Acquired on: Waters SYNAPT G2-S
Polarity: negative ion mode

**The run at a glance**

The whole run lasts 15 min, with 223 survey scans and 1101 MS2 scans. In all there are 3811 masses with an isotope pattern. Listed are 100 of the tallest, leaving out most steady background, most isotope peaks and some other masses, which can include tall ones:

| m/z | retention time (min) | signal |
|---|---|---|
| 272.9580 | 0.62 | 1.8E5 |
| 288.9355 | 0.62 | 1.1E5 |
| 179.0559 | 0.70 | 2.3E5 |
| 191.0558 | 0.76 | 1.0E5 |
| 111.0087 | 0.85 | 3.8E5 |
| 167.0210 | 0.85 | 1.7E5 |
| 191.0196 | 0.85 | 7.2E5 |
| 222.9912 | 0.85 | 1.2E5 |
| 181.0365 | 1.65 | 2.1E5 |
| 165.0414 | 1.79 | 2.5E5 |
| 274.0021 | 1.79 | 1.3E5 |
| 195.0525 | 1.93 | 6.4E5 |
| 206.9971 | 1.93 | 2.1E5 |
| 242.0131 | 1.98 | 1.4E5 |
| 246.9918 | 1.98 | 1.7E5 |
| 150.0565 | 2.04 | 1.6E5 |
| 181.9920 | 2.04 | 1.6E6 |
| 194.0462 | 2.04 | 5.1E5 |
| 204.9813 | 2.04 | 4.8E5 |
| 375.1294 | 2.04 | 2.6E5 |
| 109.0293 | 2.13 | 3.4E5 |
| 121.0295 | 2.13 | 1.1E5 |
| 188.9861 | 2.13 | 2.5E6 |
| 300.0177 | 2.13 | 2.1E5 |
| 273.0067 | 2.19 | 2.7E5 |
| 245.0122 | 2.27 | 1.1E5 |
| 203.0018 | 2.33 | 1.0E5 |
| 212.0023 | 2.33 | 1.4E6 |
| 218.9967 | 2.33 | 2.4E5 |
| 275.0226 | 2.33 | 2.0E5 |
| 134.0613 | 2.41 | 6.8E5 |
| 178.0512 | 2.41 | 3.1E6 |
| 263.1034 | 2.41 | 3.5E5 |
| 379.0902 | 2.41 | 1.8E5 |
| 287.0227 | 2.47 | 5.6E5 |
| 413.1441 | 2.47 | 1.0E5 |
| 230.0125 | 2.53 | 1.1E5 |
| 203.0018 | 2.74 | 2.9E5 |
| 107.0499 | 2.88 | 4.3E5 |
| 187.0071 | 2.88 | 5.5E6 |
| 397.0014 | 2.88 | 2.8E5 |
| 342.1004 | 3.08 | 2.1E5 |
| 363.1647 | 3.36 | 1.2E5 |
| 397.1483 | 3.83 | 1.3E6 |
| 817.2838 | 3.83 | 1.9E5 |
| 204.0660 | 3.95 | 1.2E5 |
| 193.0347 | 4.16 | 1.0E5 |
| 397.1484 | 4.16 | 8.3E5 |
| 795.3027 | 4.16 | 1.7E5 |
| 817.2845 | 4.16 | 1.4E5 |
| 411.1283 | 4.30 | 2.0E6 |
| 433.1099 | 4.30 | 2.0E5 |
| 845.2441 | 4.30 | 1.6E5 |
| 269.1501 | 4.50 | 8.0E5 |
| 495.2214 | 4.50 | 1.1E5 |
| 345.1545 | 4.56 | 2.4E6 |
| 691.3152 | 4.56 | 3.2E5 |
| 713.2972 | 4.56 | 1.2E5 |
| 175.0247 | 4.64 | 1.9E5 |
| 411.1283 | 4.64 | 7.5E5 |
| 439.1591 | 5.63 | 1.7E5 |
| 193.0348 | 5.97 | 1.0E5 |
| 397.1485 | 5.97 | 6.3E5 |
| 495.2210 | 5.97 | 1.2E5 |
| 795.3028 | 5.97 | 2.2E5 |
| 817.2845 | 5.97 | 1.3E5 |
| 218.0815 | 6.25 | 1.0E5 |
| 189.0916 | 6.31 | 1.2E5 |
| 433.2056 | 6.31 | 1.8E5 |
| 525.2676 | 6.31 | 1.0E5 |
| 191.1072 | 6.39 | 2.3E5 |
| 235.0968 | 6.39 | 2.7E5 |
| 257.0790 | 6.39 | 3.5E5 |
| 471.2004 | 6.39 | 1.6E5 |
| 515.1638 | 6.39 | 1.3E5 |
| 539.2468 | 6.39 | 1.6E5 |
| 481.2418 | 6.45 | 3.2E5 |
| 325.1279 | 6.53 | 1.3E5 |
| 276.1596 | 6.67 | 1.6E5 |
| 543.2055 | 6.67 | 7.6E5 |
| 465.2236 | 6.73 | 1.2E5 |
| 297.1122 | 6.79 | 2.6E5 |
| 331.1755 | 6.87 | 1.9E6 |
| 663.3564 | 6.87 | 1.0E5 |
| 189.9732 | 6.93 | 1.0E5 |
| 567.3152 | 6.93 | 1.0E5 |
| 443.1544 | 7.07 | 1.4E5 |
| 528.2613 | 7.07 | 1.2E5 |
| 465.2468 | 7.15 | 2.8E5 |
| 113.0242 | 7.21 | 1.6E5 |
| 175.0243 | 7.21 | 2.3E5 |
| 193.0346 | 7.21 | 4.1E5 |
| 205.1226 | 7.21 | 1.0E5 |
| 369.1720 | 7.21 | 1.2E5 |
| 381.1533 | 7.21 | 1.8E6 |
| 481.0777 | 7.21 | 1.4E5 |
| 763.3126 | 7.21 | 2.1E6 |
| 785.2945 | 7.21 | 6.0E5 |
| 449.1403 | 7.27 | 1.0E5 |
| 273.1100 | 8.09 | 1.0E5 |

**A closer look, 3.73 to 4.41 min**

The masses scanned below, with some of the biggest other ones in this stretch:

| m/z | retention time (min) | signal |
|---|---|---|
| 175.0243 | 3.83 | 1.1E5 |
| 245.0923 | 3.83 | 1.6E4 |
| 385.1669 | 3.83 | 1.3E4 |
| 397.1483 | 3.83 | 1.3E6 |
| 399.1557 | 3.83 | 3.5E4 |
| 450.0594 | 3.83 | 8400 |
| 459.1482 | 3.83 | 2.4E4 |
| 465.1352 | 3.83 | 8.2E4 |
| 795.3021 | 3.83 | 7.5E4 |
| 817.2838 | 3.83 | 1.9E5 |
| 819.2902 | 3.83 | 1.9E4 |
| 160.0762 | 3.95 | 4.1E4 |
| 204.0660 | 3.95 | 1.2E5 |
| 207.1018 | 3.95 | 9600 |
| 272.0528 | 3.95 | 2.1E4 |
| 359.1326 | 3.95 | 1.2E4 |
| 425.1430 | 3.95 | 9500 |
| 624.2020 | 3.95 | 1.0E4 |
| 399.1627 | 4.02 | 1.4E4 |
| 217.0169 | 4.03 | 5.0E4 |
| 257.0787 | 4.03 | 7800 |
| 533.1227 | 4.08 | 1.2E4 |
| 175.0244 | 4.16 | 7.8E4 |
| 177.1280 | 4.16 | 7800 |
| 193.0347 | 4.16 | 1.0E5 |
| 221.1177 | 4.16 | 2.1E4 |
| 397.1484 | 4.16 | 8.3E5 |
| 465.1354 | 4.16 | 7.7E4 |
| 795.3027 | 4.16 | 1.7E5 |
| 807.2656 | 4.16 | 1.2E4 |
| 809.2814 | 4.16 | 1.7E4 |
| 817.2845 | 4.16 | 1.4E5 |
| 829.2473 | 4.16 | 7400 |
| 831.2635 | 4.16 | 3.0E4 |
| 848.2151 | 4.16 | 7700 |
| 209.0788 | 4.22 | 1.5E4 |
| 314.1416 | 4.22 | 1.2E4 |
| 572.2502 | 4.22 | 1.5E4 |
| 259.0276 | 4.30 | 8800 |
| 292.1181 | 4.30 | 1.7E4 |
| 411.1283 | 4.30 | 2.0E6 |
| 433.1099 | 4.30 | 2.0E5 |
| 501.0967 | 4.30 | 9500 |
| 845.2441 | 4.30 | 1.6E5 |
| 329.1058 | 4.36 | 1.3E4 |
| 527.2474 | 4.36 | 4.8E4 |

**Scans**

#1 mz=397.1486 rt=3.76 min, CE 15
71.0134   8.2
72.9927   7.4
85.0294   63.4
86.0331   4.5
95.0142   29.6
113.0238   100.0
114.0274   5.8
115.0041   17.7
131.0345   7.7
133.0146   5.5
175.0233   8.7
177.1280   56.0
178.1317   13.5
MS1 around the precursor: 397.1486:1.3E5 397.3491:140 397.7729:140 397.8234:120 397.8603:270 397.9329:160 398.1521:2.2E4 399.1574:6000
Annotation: Ion C19H25O9-, likely [M-H]- of C19H26O9; structure open. Confidence 0.97.
Assigned peaks: 177.1280 C12H17O-; 133.0146 C4H5O5-; 131.0345 C5H7O4-; 115.0041 C4H3O4-; 113.0238 C5H5O3-; 95.0142 C5H3O2-; 85.0294 C4H5O2-; 72.9927 C2HO3-; 71.0134 C3H3O2-
Chance of each structure for C19H26O9 [M-H]-: COc1ccc(CC(OC2OC(C(=O)O)C(O)C(O)C2O)C(=O)C(C)C)cc1, p=6%; CC(C(=O)OC1OC(C(=O)O)C(O)C(O)C1O)c1ccc(C(O)C(C)C)cc1 (in silico), p=5%; something else, p=89%

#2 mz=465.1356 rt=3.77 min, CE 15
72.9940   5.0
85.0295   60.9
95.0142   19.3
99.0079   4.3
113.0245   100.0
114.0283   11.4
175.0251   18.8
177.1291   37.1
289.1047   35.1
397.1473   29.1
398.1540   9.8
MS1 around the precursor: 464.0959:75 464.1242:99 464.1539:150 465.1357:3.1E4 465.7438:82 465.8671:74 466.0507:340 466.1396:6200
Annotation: Elutes with scan 1, and the two masses fit one molecule, C19H26O9, as [M-H]- there and [M-H+HCOONa]- here. That would make the ion C20H26NaO11-.
Assigned peaks: 289.1047 C14H18NaO5- loss of C6H8O6; 177.1291 C12H17O-; 175.0251 C6H7O6-; 113.0245 C5H5O3-; 99.0079 C4H3O3-; 95.0142 C5H3O2-; 85.0295 C4H5O2-; 72.9940 C2HO3-

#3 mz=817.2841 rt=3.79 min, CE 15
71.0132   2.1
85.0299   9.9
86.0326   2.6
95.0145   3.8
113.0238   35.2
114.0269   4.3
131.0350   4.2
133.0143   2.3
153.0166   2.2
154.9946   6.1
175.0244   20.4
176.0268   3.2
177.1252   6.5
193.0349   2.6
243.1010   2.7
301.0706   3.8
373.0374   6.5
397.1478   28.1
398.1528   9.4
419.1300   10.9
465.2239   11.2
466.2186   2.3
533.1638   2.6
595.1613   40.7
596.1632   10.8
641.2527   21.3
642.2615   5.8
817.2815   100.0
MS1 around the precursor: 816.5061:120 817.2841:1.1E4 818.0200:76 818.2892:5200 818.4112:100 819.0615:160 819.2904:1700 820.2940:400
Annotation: Comes out with scan 1, and together they fit one molecule, C19H26O9, as [M-H]- there and [2M+Na-2H]- here. From this scan alone: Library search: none. No formula scored well. Mass differences fit C6H8O6 to 641.2527.

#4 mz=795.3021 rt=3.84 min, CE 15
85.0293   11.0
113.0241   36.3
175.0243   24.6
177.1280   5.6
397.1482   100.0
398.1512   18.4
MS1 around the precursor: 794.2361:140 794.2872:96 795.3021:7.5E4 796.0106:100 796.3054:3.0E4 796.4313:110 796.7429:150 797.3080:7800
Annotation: Comes out with scan 1, and together they fit one molecule, C19H26O9, as [M-H]- there and [2M-H]- here. That would make the ion C38H51O18-.
Assigned peaks: 177.1280 C12H17O-; 175.0243 C6H7O6-; 113.0241 C5H5O3-; 85.0293 C4H5O2-

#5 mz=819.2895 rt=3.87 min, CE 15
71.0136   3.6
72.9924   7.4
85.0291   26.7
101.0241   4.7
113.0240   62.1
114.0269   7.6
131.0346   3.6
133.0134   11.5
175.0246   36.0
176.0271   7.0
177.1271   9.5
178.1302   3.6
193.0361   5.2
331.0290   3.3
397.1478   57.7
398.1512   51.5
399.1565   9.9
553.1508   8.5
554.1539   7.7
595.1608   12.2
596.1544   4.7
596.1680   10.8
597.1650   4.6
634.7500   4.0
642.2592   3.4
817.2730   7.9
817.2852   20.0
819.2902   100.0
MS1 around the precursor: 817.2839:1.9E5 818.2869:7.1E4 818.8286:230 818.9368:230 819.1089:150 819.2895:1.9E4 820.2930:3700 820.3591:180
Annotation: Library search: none. No formula scored well.

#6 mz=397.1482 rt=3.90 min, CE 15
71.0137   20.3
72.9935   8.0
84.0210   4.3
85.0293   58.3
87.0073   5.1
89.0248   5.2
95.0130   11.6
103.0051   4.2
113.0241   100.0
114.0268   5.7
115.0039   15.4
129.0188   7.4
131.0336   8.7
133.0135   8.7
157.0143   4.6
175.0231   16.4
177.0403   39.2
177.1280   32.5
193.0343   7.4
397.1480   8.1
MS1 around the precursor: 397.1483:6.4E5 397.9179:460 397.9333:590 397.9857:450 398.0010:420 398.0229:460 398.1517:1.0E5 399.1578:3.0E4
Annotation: Ion C19H25O9-, likely [M-H]- of C19H26O9; structure open. Confidence 0.98.
Assigned peaks: 397.1480 C19H25O9- (precursor); 193.0343 C6H9O7-; 177.1280 C12H17O-; 177.0403 C6H9O6-; 157.0143 C6H5O5-; 133.0135 C4H5O5-; 129.0188 C5H5O4-; 115.0039 C4H3O4-; 113.0241 C5H5O3-; 103.0051 C3H3O4-; 95.0130 C5H3O2-; 89.0248 C3H5O3-; 85.0293 C4H5O2-; 72.9935 C2HO3-; 71.0137 C3H3O2-
Chance of each structure for C19H26O9 [M-H]-: COc1ccc(CC(OC2OC(C(=O)O)C(O)C(O)C2O)C(=O)C(C)C)cc1, p=6%; CC(C(=O)OC1OC(C(=O)O)C(O)C(O)C1O)c1ccc(C(O)C(C)C)cc1 (in silico), p=5%; something else, p=89%

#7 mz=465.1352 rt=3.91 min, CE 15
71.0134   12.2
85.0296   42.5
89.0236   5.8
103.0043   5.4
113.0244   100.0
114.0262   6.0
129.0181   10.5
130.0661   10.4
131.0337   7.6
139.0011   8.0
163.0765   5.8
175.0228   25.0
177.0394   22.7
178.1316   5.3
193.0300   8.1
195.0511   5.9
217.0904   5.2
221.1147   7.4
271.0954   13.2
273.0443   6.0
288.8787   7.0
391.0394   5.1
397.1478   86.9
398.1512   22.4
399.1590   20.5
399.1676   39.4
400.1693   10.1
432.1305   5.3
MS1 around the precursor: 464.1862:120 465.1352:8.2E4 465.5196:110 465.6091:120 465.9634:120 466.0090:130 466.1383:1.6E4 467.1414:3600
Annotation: Comes out with scan 1, and the two masses fit one molecule, C19H26O9, as [M-H]- there and [M-H+HCOONa]- here. The ion is then C20H26NaO11-.
Assigned peaks: 273.0443 C7H13O11- loss of C13H13Na; 271.0954 C14H16NaO4- loss of C6H10O7; 221.1147 C11H18NaO3-; 195.0511 C6H11O7-; 175.0228 C4H8NaO6-; 163.0765 C10H11O2-; 139.0011 C4H4NaO4-; 113.0244 C5H5O3-; 103.0043 C3H3O4-; 89.0236 C3H5O3-; 85.0296 C4H5O2-; 71.0134 C3H3O2-

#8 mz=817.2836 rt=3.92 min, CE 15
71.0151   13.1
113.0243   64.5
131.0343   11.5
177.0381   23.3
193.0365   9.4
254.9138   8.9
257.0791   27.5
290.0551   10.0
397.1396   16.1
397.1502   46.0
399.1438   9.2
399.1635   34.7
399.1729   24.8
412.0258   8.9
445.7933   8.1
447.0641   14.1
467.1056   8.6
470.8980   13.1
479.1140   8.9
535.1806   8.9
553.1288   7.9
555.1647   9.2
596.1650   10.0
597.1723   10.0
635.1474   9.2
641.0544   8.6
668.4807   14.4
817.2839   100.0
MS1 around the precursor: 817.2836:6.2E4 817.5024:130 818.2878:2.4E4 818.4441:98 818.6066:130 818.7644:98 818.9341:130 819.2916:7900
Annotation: Elutes with scan 1, and together they fit one molecule, C19H26O9, as [M-H]- there and [2M+Na-2H]- here. Going by this scan only: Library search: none. No formula scored well.

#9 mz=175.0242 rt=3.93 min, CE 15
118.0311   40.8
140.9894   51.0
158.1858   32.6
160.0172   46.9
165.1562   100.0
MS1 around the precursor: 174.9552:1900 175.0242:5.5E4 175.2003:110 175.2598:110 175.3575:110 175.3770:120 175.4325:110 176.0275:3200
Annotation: Best ion formula, uncertain: C6H7O6-. Some main peaks are unassigned, so the spectrum may be mixed.

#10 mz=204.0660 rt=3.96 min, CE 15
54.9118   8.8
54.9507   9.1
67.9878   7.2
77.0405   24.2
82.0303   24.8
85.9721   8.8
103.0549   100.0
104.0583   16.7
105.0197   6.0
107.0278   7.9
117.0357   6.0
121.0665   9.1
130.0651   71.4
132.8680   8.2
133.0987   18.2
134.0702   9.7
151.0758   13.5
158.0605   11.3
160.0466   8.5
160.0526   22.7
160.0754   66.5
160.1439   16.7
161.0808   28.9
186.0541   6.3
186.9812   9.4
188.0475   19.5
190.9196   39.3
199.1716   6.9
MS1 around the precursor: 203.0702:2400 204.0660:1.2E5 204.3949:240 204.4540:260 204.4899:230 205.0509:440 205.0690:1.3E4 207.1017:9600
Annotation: Ion formula C11H10NO3-; adduct and structure open. Confidence 0.99.
Assigned peaks: 158.0605 C10H8NO- loss of CH2O2; 130.0651 C9H8N- loss of C2H2O3; 121.0665 C8H9O- loss of C3HNO2; 117.0357 C8H5O- loss of C3H5NO2; 103.0549 C8H7- loss of C3H3NO3; 82.0303 C4H4NO- loss of C7H6O2; 77.0405 C6H5- loss of C5H5NO3

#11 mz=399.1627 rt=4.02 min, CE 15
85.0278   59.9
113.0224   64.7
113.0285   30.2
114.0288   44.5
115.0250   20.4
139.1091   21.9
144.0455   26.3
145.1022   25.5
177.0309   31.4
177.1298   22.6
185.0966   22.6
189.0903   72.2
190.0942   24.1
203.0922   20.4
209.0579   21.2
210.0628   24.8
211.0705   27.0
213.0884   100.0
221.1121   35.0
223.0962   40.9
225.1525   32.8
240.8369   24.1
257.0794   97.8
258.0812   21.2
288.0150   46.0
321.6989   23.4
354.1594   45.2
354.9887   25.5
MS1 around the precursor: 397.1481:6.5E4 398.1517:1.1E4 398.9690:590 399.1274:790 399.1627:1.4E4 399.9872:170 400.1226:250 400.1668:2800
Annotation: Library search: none. No formula scored well.

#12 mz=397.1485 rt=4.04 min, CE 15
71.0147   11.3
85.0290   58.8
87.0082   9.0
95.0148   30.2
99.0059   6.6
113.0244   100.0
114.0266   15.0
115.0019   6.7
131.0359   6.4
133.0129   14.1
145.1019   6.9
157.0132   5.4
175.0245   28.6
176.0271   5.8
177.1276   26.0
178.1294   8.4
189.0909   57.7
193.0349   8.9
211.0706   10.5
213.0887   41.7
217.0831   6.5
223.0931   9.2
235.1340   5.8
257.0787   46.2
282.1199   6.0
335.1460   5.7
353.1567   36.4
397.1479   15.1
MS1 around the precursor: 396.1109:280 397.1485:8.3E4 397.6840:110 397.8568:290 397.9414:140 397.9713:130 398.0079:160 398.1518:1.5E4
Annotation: Ion C19H25O9-, likely [M-H]- of C19H26O9; structure open. This scan alone may not settle the call. Confidence 0.91.
Assigned peaks: 397.1479 C19H25O9- (precursor); 235.1340 C14H19O3- loss of C5H6O6; 193.0349 C6H9O7-; 189.0909 C12H13O2-; 177.1276 C12H17O-; 175.0245 C6H7O6-; 157.0132 C6H5O5-; 145.1019 C11H13-; 131.0359 C5H7O4-; 113.0244 C5H5O3-; 95.0148 C5H3O2-; 87.0082 C3H3O3-; 85.0290 C4H5O2-; 71.0147 C3H3O2-

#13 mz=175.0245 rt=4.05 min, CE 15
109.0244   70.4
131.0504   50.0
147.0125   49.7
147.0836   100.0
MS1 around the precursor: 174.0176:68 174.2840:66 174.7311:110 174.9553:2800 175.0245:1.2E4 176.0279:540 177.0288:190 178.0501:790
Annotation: Best ion formula, uncertain: C6H7O6-. Some main peaks are unassigned, so the spectrum may be mixed.

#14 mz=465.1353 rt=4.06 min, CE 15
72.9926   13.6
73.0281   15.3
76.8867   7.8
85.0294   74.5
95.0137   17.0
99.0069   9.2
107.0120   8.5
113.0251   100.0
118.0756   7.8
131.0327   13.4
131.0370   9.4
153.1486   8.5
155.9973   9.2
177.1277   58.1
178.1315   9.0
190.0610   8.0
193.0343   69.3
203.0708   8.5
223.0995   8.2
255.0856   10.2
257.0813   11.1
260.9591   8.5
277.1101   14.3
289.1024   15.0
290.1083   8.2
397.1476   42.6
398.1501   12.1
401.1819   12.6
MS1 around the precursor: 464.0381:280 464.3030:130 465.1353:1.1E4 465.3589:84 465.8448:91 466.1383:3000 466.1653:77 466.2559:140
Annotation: Appears at about the same time as scan 12, and together they fit one molecule, C19H26O9, as [M-H]- there and [M-H+HCOONa]- here. Going by this scan only: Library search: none. No formula scored well. Mass differences fit C6H8O6 to 289.1024.

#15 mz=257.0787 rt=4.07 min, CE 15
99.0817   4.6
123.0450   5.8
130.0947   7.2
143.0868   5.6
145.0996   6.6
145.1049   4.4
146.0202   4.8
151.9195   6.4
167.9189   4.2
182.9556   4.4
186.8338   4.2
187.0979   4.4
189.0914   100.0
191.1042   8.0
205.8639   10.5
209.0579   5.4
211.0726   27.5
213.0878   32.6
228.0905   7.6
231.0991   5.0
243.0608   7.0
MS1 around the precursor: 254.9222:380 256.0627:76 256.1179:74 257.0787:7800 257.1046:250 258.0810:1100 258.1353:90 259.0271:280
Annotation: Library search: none. No formula scored well. Mass differences fit CO2 to 213.0878, CH2O2 to 211.0726.

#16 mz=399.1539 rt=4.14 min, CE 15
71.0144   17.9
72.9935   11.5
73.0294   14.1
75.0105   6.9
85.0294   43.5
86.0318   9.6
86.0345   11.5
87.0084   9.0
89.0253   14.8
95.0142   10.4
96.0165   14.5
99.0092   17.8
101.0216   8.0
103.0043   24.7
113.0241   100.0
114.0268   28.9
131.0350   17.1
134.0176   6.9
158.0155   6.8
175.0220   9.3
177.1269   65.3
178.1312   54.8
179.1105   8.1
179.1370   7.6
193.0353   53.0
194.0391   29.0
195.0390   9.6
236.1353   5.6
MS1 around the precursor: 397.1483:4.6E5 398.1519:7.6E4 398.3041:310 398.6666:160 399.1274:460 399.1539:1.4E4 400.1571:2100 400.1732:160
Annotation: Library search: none. No formula scored well.

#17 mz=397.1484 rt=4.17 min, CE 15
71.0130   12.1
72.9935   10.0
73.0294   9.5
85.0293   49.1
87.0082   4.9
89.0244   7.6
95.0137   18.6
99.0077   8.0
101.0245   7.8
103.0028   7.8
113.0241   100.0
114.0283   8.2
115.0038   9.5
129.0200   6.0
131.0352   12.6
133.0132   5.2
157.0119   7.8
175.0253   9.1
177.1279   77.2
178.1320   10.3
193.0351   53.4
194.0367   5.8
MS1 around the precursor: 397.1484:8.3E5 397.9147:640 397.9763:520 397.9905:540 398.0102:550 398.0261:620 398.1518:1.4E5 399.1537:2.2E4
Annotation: Ion C19H25O9-, likely [M-H]- of C19H26O9; structure open. Confidence 0.99.
Assigned peaks: 193.0351 C6H9O7-; 177.1279 C12H17O-; 175.0253 C6H7O6-; 133.0132 C4H5O5-; 131.0352 C5H7O4-; 129.0200 C5H5O4-; 115.0038 C4H3O4-; 113.0241 C5H5O3-; 103.0028 C3H3O4-; 101.0245 C4H5O3-; 99.0077 C4H3O3-; 95.0137 C5H3O2-; 89.0244 C3H5O3-; 87.0082 C3H3O3-; 85.0293 C4H5O2-; 73.0294 C3H5O2-; 72.9935 C2HO3-; 71.0130 C3H3O2-
Chance of each structure for C19H26O9 [M-H]-: COc1ccc(CC(OC2OC(C(=O)O)C(O)C(O)C2O)C(=O)C(C)C)cc1, p=6%; CC(C(=O)OC1OC(C(=O)O)C(O)C(O)C1O)c1ccc(C(O)C(C)C)cc1 (in silico), p=5%; something else, p=89%

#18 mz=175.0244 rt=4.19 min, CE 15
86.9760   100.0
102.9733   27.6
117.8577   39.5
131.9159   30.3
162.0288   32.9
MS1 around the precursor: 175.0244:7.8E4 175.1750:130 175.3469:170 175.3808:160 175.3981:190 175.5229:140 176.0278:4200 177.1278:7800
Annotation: Best ion formula, uncertain: C6H7O6-. Some main peaks are unassigned, so the spectrum may be mixed.

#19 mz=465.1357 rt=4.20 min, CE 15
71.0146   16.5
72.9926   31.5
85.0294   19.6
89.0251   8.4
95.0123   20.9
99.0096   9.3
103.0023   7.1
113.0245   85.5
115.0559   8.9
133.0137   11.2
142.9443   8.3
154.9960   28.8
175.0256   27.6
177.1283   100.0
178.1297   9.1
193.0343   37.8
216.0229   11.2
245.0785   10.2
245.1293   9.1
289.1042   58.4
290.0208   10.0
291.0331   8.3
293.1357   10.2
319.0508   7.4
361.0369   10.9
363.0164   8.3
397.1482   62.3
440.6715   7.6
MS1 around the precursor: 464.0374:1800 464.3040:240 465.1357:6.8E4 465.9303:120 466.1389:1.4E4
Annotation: Elutes with scan 12, and the two masses fit one molecule, C19H26O9, as [M-H]- there and [M-H+HCOONa]- here. Without that clue: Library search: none. No formula scored well. Mass differences fit C6H8O6 to 289.1042.

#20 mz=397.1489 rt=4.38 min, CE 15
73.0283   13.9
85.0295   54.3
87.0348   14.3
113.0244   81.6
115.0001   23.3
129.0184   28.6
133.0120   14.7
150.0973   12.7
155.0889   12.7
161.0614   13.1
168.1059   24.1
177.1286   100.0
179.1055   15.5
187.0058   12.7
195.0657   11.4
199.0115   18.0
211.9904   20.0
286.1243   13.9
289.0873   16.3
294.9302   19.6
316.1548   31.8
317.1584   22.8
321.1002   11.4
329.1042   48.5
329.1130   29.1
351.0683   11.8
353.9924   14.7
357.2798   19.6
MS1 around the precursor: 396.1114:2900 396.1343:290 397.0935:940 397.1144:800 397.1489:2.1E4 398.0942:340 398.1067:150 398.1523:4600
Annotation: Ion C19H25O9-, likely [M-H]- of C19H26O9; structure open. This scan alone may not settle the call. Confidence 0.92.
Assigned peaks: 329.1042 C18H17O6-; 321.1002 C16H17O7- loss of C3H8O2; 195.0657 C10H11O4-; 177.1286 C12H17O-; 161.0614 C10H9O2-; 129.0184 C5H5O4-; 113.0244 C5H5O3-; 85.0295 C4H5O2-; 73.0283 C3H5O2-

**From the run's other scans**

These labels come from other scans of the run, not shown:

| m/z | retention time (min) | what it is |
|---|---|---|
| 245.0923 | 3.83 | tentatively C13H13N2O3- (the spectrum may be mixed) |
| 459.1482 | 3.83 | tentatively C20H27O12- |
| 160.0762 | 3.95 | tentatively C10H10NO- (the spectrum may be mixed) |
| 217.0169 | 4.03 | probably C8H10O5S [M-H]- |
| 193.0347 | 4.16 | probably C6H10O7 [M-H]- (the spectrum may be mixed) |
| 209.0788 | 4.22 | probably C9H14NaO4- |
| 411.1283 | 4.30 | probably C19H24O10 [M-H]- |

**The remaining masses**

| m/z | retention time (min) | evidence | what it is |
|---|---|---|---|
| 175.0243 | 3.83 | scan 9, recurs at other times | tentatively C6H7O6- (the spectrum may be mixed) (perhaps background, or a peak's tail) |
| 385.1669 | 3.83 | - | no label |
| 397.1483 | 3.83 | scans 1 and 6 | probably C19H26O9 [M-H]- |
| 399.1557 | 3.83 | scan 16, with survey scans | probably an isotope peak of 397.1483 |
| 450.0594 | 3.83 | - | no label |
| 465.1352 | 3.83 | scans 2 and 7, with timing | probably [M-H+HCOONa]- of the molecule that gives 397.1483 (C19H26O9) |
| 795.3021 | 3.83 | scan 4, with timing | probably [2M-H]- of the molecule that gives 397.1483 (C19H26O9) |
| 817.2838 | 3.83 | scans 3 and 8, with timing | probably [2M+Na-2H]- of the molecule that gives 397.1483 (C19H26O9) |
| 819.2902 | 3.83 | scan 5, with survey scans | probably an isotope peak of 817.2838 |
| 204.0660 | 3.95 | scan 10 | C11H10NO3- |
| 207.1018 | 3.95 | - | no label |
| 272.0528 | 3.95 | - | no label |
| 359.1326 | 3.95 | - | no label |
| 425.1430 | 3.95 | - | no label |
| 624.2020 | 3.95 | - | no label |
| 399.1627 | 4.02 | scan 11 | no label |
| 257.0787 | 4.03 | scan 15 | no label |
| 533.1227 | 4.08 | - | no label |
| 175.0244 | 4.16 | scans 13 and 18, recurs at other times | tentatively C6H7O6- (the spectrum may be mixed) (perhaps background, or a peak's tail) |
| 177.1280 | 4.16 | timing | probably an in-source fragment of the molecule that gives 397.1484 (C19H26O9) |
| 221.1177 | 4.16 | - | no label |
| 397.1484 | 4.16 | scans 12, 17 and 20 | probably C19H26O9 [M-H]- |
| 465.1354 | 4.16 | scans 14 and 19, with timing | probably [M-H+HCOONa]- of the molecule that gives 397.1484 (C19H26O9) |
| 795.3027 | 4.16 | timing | probably [2M-H]- of the molecule that gives 397.1484 (C19H26O9) |
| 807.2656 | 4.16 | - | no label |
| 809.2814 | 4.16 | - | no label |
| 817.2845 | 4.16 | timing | probably [2M+Na-2H]- of the molecule that gives 397.1484 (C19H26O9) |
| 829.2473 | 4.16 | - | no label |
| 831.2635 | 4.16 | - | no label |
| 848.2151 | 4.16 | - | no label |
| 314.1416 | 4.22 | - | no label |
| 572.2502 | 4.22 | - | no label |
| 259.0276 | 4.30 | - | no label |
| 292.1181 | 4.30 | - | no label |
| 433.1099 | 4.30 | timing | probably [M+Na-2H]- of the molecule that gives 411.1283 (C19H24O10) |
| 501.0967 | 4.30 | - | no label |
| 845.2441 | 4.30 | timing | probably [2M+Na-2H]- of the molecule that gives 411.1283 (C19H24O10) |
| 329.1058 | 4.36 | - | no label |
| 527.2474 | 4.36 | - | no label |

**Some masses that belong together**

- At 3.83 min, 4 masses probably come from one molecule, C19H26O9: 397.1483 [M-H]-, 465.1352 [M-H+HCOONa]-, 795.3021 [2M-H]- and 817.2838 [2M+Na-2H]-.
- At 4.16 min, 5 masses probably come from one molecule, C19H26O9: 397.1484 [M-H]-, 465.1354 [M-H+HCOONa]-, 795.3027 [2M-H]-, 817.2845 [2M+Na-2H]- and 177.1280 fragment.
- At 4.30 min, 3 masses probably come from one molecule, C19H24O10: 411.1283 [M-H]-, 433.1099 [M+Na-2H]- and 845.2441 [2M+Na-2H]-.